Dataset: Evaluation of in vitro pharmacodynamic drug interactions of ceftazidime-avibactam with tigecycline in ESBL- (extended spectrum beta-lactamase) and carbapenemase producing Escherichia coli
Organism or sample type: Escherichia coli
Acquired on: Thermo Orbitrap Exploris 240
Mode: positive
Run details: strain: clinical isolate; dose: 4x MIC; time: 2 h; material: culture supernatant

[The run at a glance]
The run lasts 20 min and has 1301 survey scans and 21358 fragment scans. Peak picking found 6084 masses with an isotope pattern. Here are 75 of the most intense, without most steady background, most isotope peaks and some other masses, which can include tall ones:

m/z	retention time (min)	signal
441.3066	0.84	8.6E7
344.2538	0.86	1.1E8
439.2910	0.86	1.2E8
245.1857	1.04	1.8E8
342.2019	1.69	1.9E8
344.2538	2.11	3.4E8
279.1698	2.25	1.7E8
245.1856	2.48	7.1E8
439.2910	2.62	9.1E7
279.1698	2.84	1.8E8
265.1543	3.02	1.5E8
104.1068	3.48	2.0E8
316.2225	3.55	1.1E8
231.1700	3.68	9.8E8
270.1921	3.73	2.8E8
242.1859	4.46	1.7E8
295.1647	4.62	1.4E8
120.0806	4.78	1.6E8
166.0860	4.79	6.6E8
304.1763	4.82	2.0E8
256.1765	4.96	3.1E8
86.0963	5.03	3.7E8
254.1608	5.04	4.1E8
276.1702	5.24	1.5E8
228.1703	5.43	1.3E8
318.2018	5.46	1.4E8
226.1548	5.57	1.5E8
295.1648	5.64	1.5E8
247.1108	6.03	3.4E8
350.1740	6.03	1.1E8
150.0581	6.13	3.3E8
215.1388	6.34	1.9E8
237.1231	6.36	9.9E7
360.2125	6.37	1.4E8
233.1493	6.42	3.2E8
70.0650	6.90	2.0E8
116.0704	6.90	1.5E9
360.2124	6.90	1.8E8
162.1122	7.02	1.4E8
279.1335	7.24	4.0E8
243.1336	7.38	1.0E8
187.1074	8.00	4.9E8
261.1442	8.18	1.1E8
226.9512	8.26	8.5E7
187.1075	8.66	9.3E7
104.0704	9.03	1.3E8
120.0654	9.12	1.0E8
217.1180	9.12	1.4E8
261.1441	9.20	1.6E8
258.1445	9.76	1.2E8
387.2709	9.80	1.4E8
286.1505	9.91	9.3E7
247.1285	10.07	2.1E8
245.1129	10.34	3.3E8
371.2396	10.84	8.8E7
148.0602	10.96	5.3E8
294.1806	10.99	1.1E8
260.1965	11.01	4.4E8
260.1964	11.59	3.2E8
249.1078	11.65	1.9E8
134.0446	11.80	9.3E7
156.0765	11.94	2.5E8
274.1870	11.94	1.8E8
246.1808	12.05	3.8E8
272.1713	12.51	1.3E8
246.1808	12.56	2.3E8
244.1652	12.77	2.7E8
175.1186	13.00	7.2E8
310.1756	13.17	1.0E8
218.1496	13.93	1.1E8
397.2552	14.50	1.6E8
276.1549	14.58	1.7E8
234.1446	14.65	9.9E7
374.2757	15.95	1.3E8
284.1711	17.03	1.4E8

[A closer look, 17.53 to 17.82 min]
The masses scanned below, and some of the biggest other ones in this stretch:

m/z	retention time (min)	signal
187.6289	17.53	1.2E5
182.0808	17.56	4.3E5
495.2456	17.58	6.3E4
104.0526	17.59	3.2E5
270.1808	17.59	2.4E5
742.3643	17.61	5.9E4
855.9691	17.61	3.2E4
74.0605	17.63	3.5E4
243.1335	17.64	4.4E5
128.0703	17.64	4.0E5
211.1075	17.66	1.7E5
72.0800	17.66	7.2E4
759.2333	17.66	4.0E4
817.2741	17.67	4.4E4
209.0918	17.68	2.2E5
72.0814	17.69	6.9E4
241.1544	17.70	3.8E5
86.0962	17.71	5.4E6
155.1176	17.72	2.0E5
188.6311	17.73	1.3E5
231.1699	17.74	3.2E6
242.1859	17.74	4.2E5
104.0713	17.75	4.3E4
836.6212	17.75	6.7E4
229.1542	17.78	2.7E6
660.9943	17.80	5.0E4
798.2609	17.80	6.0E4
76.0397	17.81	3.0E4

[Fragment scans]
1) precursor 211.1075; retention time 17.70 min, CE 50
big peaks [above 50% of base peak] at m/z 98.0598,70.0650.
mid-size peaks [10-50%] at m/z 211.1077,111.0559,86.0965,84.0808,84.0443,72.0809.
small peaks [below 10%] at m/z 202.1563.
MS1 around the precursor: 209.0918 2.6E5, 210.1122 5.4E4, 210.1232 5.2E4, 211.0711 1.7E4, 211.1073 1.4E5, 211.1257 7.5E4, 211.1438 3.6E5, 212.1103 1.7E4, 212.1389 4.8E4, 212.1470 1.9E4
Ion formula C10H15N2O3+; adduct and structure open.
Fragment ions:
- 70.0650 = C4H8N+
- 72.0809 = C4H10N+
- 84.0443 = C4H6NO+
- 84.0808 = C5H10N+
- 86.0965 = C5H12N+
- 98.0598 = C5H8NO+
- 111.0559 = C5H7N2O+
- 211.1077 = C10H15N2O3+ precursor
Possible structures for C10H14N2O3 [M+H]+ (probability):
- Cyclic-Pro-hyp, O=C1C2CC(O)CN2C(=O)C2CCCN12, p=10%
- not listed, p=90%

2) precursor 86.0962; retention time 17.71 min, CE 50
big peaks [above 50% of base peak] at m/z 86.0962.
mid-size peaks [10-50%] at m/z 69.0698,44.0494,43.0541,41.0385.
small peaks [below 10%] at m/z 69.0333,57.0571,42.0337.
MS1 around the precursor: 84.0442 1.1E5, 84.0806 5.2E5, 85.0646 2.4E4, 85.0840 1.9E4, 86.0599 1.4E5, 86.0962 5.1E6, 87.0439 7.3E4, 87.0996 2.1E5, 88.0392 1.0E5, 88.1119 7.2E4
Ion formula C5H12N+; adduct and structure open.
Fragment ions:
- 41.0385 = C3H5+ (loss of C2H7N)
- 42.0337 = C2H4N+ (loss of C3H8)
- 43.0541 = C3H7+ (loss of C2H5N)
- 44.0494 = C2H6N+ (loss of C3H6)
- 69.0698 = C5H9+ (loss of NH3)
- 86.0962 = C5H12N+ precursor

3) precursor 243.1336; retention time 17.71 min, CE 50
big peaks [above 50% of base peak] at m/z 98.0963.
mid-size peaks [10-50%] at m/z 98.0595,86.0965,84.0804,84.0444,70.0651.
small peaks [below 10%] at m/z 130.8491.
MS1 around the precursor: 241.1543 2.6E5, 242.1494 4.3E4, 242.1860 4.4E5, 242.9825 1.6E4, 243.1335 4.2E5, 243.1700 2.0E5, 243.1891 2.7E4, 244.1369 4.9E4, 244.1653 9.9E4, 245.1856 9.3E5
Ion formula C11H19N2O4+; adduct and structure open.
Fragment ions:
- 70.0651 = C4H8N+
- 84.0444 = C4H6NO+
- 84.0804 = C5H10N+
- 86.0965 = C5H12N+
- 98.0595 = C5H8NO+
- 98.0963 = C6H12N+

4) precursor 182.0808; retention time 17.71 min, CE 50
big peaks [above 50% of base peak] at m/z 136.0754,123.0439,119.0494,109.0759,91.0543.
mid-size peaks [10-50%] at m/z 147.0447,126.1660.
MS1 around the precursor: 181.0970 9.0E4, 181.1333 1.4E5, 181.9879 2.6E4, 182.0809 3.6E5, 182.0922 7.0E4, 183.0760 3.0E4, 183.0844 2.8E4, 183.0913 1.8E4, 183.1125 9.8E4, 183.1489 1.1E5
Tentative: Tyrosine (C9H11NO3, [M+H]+), NC(Cc1ccc(O)cc1)C(=O)O, or a close isomer. Compound class: Carboxylic acids and derivatives.
Fragment ions:
- 91.0543 = C7H7+ (loss of C2H5NO3)
- 119.0494 = C8H7O+ (loss of CH5NO2)
- 123.0439 = C7H7O2+ (loss of C2H5NO)
- 136.0754 = C8H10NO+ (loss of CH2O2)
- 147.0447 = C9H7O2+ (loss of H2O + NH3)

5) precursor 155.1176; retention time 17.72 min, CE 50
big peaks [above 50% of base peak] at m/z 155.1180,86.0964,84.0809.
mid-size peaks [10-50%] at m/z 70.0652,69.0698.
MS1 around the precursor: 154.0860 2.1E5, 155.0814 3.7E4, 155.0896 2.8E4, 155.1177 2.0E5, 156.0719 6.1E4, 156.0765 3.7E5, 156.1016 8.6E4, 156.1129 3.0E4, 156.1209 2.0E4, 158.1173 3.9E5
C8H15N2O+; most likely C8H14N2O as [M+H]+. No structure assigned. Likely class: Carboxylic acids and derivatives.
Fragment ions:
- 69.0698 = C5H9+ (loss of C3H6N2O)
- 70.0652 = C4H8N+ (loss of C4H7NO)
- 84.0809 = C5H10N+ (loss of C3H5NO)
- 86.0964 = C5H12N+ (loss of C3H3NO)
- 155.1180 = C8H15N2O+ precursor

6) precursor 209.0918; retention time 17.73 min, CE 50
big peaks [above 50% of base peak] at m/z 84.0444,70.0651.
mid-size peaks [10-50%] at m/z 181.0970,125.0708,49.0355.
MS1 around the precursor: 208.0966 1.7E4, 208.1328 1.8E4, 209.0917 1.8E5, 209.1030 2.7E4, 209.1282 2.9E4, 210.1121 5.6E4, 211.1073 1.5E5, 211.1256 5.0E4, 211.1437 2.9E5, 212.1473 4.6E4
Ion formula C10H13N2O3+; adduct and structure open. Likely class: Carboxylic acids and derivatives.
Fragment ions:
- 70.0651 = C4H8N+
- 84.0444 = C4H6NO+
- 125.0708 = C6H9N2O+ (loss of C4H4O2)
- 181.0970 = C9H13N2O2+ (loss of CO)
Possible structures (probability):
- 1,7-diazatricyclo[7.3.0.03,7]dodecane-2,6,8-trione, O=C1C2CCC(=O)N2C(=O)C2CCCN12 as [M+H]+, p=21%
- Cyclo(Pro-Glu), O=C(O)CCC1NC(=O)C2CCCN2C1=O as [M+H-H2O]+, p=10%
- PyroGlu-Pro, O=C1CCC(C(=O)N2CCCC2C(=O)O)N1 as [M+H-H2O]+, p=6%
- not listed, p=63%

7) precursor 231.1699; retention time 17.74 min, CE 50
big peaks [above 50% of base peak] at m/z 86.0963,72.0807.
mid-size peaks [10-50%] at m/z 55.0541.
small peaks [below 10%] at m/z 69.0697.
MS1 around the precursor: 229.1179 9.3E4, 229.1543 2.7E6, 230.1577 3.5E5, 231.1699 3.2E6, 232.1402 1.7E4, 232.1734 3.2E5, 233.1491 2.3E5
[M+H]+ of C11H22N2O3. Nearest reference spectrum ValylIsoleucine, CCC(C)C(NC(=O)C(N)C(C)C)C(=O)O; the fit is partial, so an isomer is as likely. The spectrum does not separate it from Leucylvaline (CC(C)CC(N)C(=O)NC(C(=O)O)C(C)C). Class: Carboxylic acids and derivatives.
Fragment ions:
- 55.0541 = C4H7+
- 72.0807 = C4H10N+
- 86.0963 = C5H12N+

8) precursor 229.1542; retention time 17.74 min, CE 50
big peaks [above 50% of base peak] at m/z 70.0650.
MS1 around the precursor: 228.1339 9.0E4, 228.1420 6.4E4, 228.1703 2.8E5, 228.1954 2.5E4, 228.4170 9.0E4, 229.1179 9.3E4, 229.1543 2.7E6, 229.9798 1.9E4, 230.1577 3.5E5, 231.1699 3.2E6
Ion formula C11H21N2O3+; adduct and structure open.
Fragment ions:
- 70.0650 = C4H8N+
Possible structures for C11H20N2O3 [M+H]+ (probability):
- Pro-ile, CCC(C)C(NC(=O)C1CCCN1)C(=O)O, p=10%
- not listed, p=90%

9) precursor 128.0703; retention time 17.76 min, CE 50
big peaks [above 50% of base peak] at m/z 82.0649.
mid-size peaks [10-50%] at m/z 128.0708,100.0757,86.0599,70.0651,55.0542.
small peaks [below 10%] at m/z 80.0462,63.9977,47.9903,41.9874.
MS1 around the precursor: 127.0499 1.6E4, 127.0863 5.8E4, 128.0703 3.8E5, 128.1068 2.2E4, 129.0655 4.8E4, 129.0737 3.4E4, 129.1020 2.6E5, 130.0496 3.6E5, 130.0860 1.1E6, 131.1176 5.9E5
Ion formula C6H10NO2+; adduct and structure open.
Fragment ions:
- 55.0542 = C4H7+ (loss of C2H3NO2)
- 70.0651 = C4H8N+ (loss of C2H2O2)
- 82.0649 = C5H8N+ (loss of CH2O2)
- 86.0599 = C4H8NO+ (loss of C2H2O)
- 100.0757 = C5H10NO+ (loss of CO)
- 128.0708 = C6H10NO2+ precursor

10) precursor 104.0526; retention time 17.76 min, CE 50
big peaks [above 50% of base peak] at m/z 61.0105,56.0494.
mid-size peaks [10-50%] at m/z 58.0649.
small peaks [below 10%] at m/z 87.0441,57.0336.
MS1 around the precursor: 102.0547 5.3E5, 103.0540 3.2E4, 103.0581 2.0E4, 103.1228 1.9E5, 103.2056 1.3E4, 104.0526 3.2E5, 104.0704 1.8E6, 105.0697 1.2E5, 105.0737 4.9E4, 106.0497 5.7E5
C4H10NS+; most likely C4H9NS as [M+H]+. No structure assigned.
Fragment ions:
- 56.0494 = C3H6N+ (loss of CH4S)
- 58.0649 = C3H8N+ (loss of CH2S)
- 61.0105 = C2H5S+ (loss of C2H5N)
Possible structures for C4H9NS [M+H]+ (probability):
- CSCCC=N (in silico), p=17%
- 1-(methylsulfanylmethyl)aziridine, CSCN1CC1, p=10%
- N-(methylsulfanylmethyl)ethenamine, C=CNCSC, p=5%
- not listed, p=68%

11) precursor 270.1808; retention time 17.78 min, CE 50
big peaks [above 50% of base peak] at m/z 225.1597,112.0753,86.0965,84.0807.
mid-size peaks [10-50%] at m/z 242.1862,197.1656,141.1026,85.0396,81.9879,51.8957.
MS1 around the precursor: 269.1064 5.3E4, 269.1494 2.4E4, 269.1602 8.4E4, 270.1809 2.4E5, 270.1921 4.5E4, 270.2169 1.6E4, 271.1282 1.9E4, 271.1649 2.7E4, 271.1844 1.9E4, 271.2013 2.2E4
Ion formula C13H24N3O3+; adduct and structure open. Likely class: Carboxylic acids and derivatives.
Fragment ions:
- 84.0807 = C5H10N+
- 85.0396 = C3H5N2O+
- 86.0965 = C5H12N+
- 112.0753 = C6H10NO+
- 141.1026 = C7H13N2O+
- 197.1656 = C11H21N2O+ (loss of C2H3NO2)
- 225.1597 = C12H21N2O2+ (loss of CH3NO)
- 242.1862 = C12H24N3O2+ (loss of CO)

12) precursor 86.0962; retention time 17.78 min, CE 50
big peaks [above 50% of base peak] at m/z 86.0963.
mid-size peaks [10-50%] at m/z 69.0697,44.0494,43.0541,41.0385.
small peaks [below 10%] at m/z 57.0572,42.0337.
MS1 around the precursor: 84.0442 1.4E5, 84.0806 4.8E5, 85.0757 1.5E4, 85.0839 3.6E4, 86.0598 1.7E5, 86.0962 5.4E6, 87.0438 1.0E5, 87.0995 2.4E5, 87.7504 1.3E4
Ion formula C5H12N+; adduct and structure open.
Fragment ions:
- 41.0385 = C3H5+ (loss of C2H7N)
- 42.0337 = C2H4N+ (loss of C3H8)
- 43.0541 = C3H7+ (loss of C2H5N)
- 44.0494 = C2H6N+ (loss of C3H6)
- 69.0697 = C5H9+ (loss of NH3)
- 86.0963 = C5H12N+ precursor

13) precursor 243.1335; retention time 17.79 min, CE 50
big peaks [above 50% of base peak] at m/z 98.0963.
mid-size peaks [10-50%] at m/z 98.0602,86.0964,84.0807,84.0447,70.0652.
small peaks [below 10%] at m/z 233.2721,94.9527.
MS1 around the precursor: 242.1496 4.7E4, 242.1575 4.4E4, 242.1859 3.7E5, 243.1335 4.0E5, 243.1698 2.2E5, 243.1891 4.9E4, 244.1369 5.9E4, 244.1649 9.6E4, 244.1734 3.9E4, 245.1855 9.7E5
Ion formula C11H19N2O4+; adduct and structure open.
Fragment ions:
- 70.0652 = C4H8N+
- 84.0447 = C4H6NO+
- 84.0807 = C5H10N+
- 86.0964 = C5H12N+
- 98.0602 = C5H8NO+
- 98.0963 = C6H12N+

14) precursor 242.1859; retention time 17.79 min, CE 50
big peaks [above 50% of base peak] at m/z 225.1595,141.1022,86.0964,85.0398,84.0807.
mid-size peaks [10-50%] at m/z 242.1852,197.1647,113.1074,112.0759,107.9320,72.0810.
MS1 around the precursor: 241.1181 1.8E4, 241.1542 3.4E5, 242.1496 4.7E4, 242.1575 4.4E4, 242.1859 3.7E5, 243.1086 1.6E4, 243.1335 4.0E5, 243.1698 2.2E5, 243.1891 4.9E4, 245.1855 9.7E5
Ion formula C12H24N3O2+; adduct and structure open.
Fragment ions:
- 72.0810 = C4H10N+
- 84.0807 = C5H10N+
- 85.0398 = C3H5N2O+
- 86.0964 = C5H12N+
- 112.0759 = C6H10NO+
- 113.1074 = C6H13N2+
- 141.1022 = C7H13N2O+
- 197.1647 = C11H21N2O+ (loss of CH3NO)
- 225.1595 = C12H21N2O2+ (loss of NH3)
- 242.1852 = C12H24N3O2+ precursor

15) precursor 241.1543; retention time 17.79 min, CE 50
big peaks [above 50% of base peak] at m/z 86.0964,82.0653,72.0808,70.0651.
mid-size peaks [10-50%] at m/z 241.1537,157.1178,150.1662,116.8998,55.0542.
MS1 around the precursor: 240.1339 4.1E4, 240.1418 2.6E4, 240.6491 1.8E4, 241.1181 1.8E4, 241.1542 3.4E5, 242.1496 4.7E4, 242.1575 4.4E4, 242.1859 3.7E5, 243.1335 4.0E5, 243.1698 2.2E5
Ion formula C12H21N2O3+; adduct and structure open. Likely class: Carboxylic acids and derivatives.
Fragment ions:
- 55.0542 = C4H7+
- 70.0651 = C4H8N+
- 72.0808 = C4H10N+
- 82.0653 = C5H8N+
- 86.0964 = C5H12N+
- 241.1537 = C12H21N2O3+ precursor

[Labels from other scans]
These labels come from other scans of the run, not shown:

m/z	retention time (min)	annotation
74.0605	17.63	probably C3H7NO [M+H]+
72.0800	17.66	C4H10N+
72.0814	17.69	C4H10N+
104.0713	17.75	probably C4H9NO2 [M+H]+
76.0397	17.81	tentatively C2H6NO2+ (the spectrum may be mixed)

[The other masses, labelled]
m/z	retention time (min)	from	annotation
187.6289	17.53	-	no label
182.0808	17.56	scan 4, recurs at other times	tentatively Tyrosine or an isomer, C9H11NO3 [M+H]+ (perhaps background, or a peak's tail)
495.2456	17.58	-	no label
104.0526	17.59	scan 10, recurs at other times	probably C4H9NS [M+H]+ (perhaps background, or a peak's tail)
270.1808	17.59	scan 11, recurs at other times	C13H24N3O3+ (perhaps background, or a peak's tail)
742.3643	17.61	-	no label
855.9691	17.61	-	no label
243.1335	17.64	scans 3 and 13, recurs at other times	C11H19N2O4+ (perhaps background, or a peak's tail)
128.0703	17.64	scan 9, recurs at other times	C6H10NO2+ (perhaps background, or a peak's tail)
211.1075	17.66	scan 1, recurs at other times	C10H15N2O3+ (perhaps background, or a peak's tail)
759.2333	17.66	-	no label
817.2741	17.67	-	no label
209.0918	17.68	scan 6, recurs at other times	C10H13N2O3+ (perhaps background, or a peak's tail)
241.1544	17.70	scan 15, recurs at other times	C12H21N2O3+ (perhaps background, or a peak's tail)
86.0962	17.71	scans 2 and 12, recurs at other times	C5H12N+ (perhaps background, or a peak's tail)
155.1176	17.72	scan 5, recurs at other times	probably C8H14N2O [M+H]+ (perhaps background, or a peak's tail)
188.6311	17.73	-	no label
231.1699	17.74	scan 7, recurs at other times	tentatively ValylIsoleucine or an isomer, C11H22N2O3 [M+H]+ (perhaps background, or a peak's tail)
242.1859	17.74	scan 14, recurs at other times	C12H24N3O2+ (perhaps background, or a peak's tail)
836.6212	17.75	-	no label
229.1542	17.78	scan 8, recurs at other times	C11H21N2O3+ (perhaps background, or a peak's tail)
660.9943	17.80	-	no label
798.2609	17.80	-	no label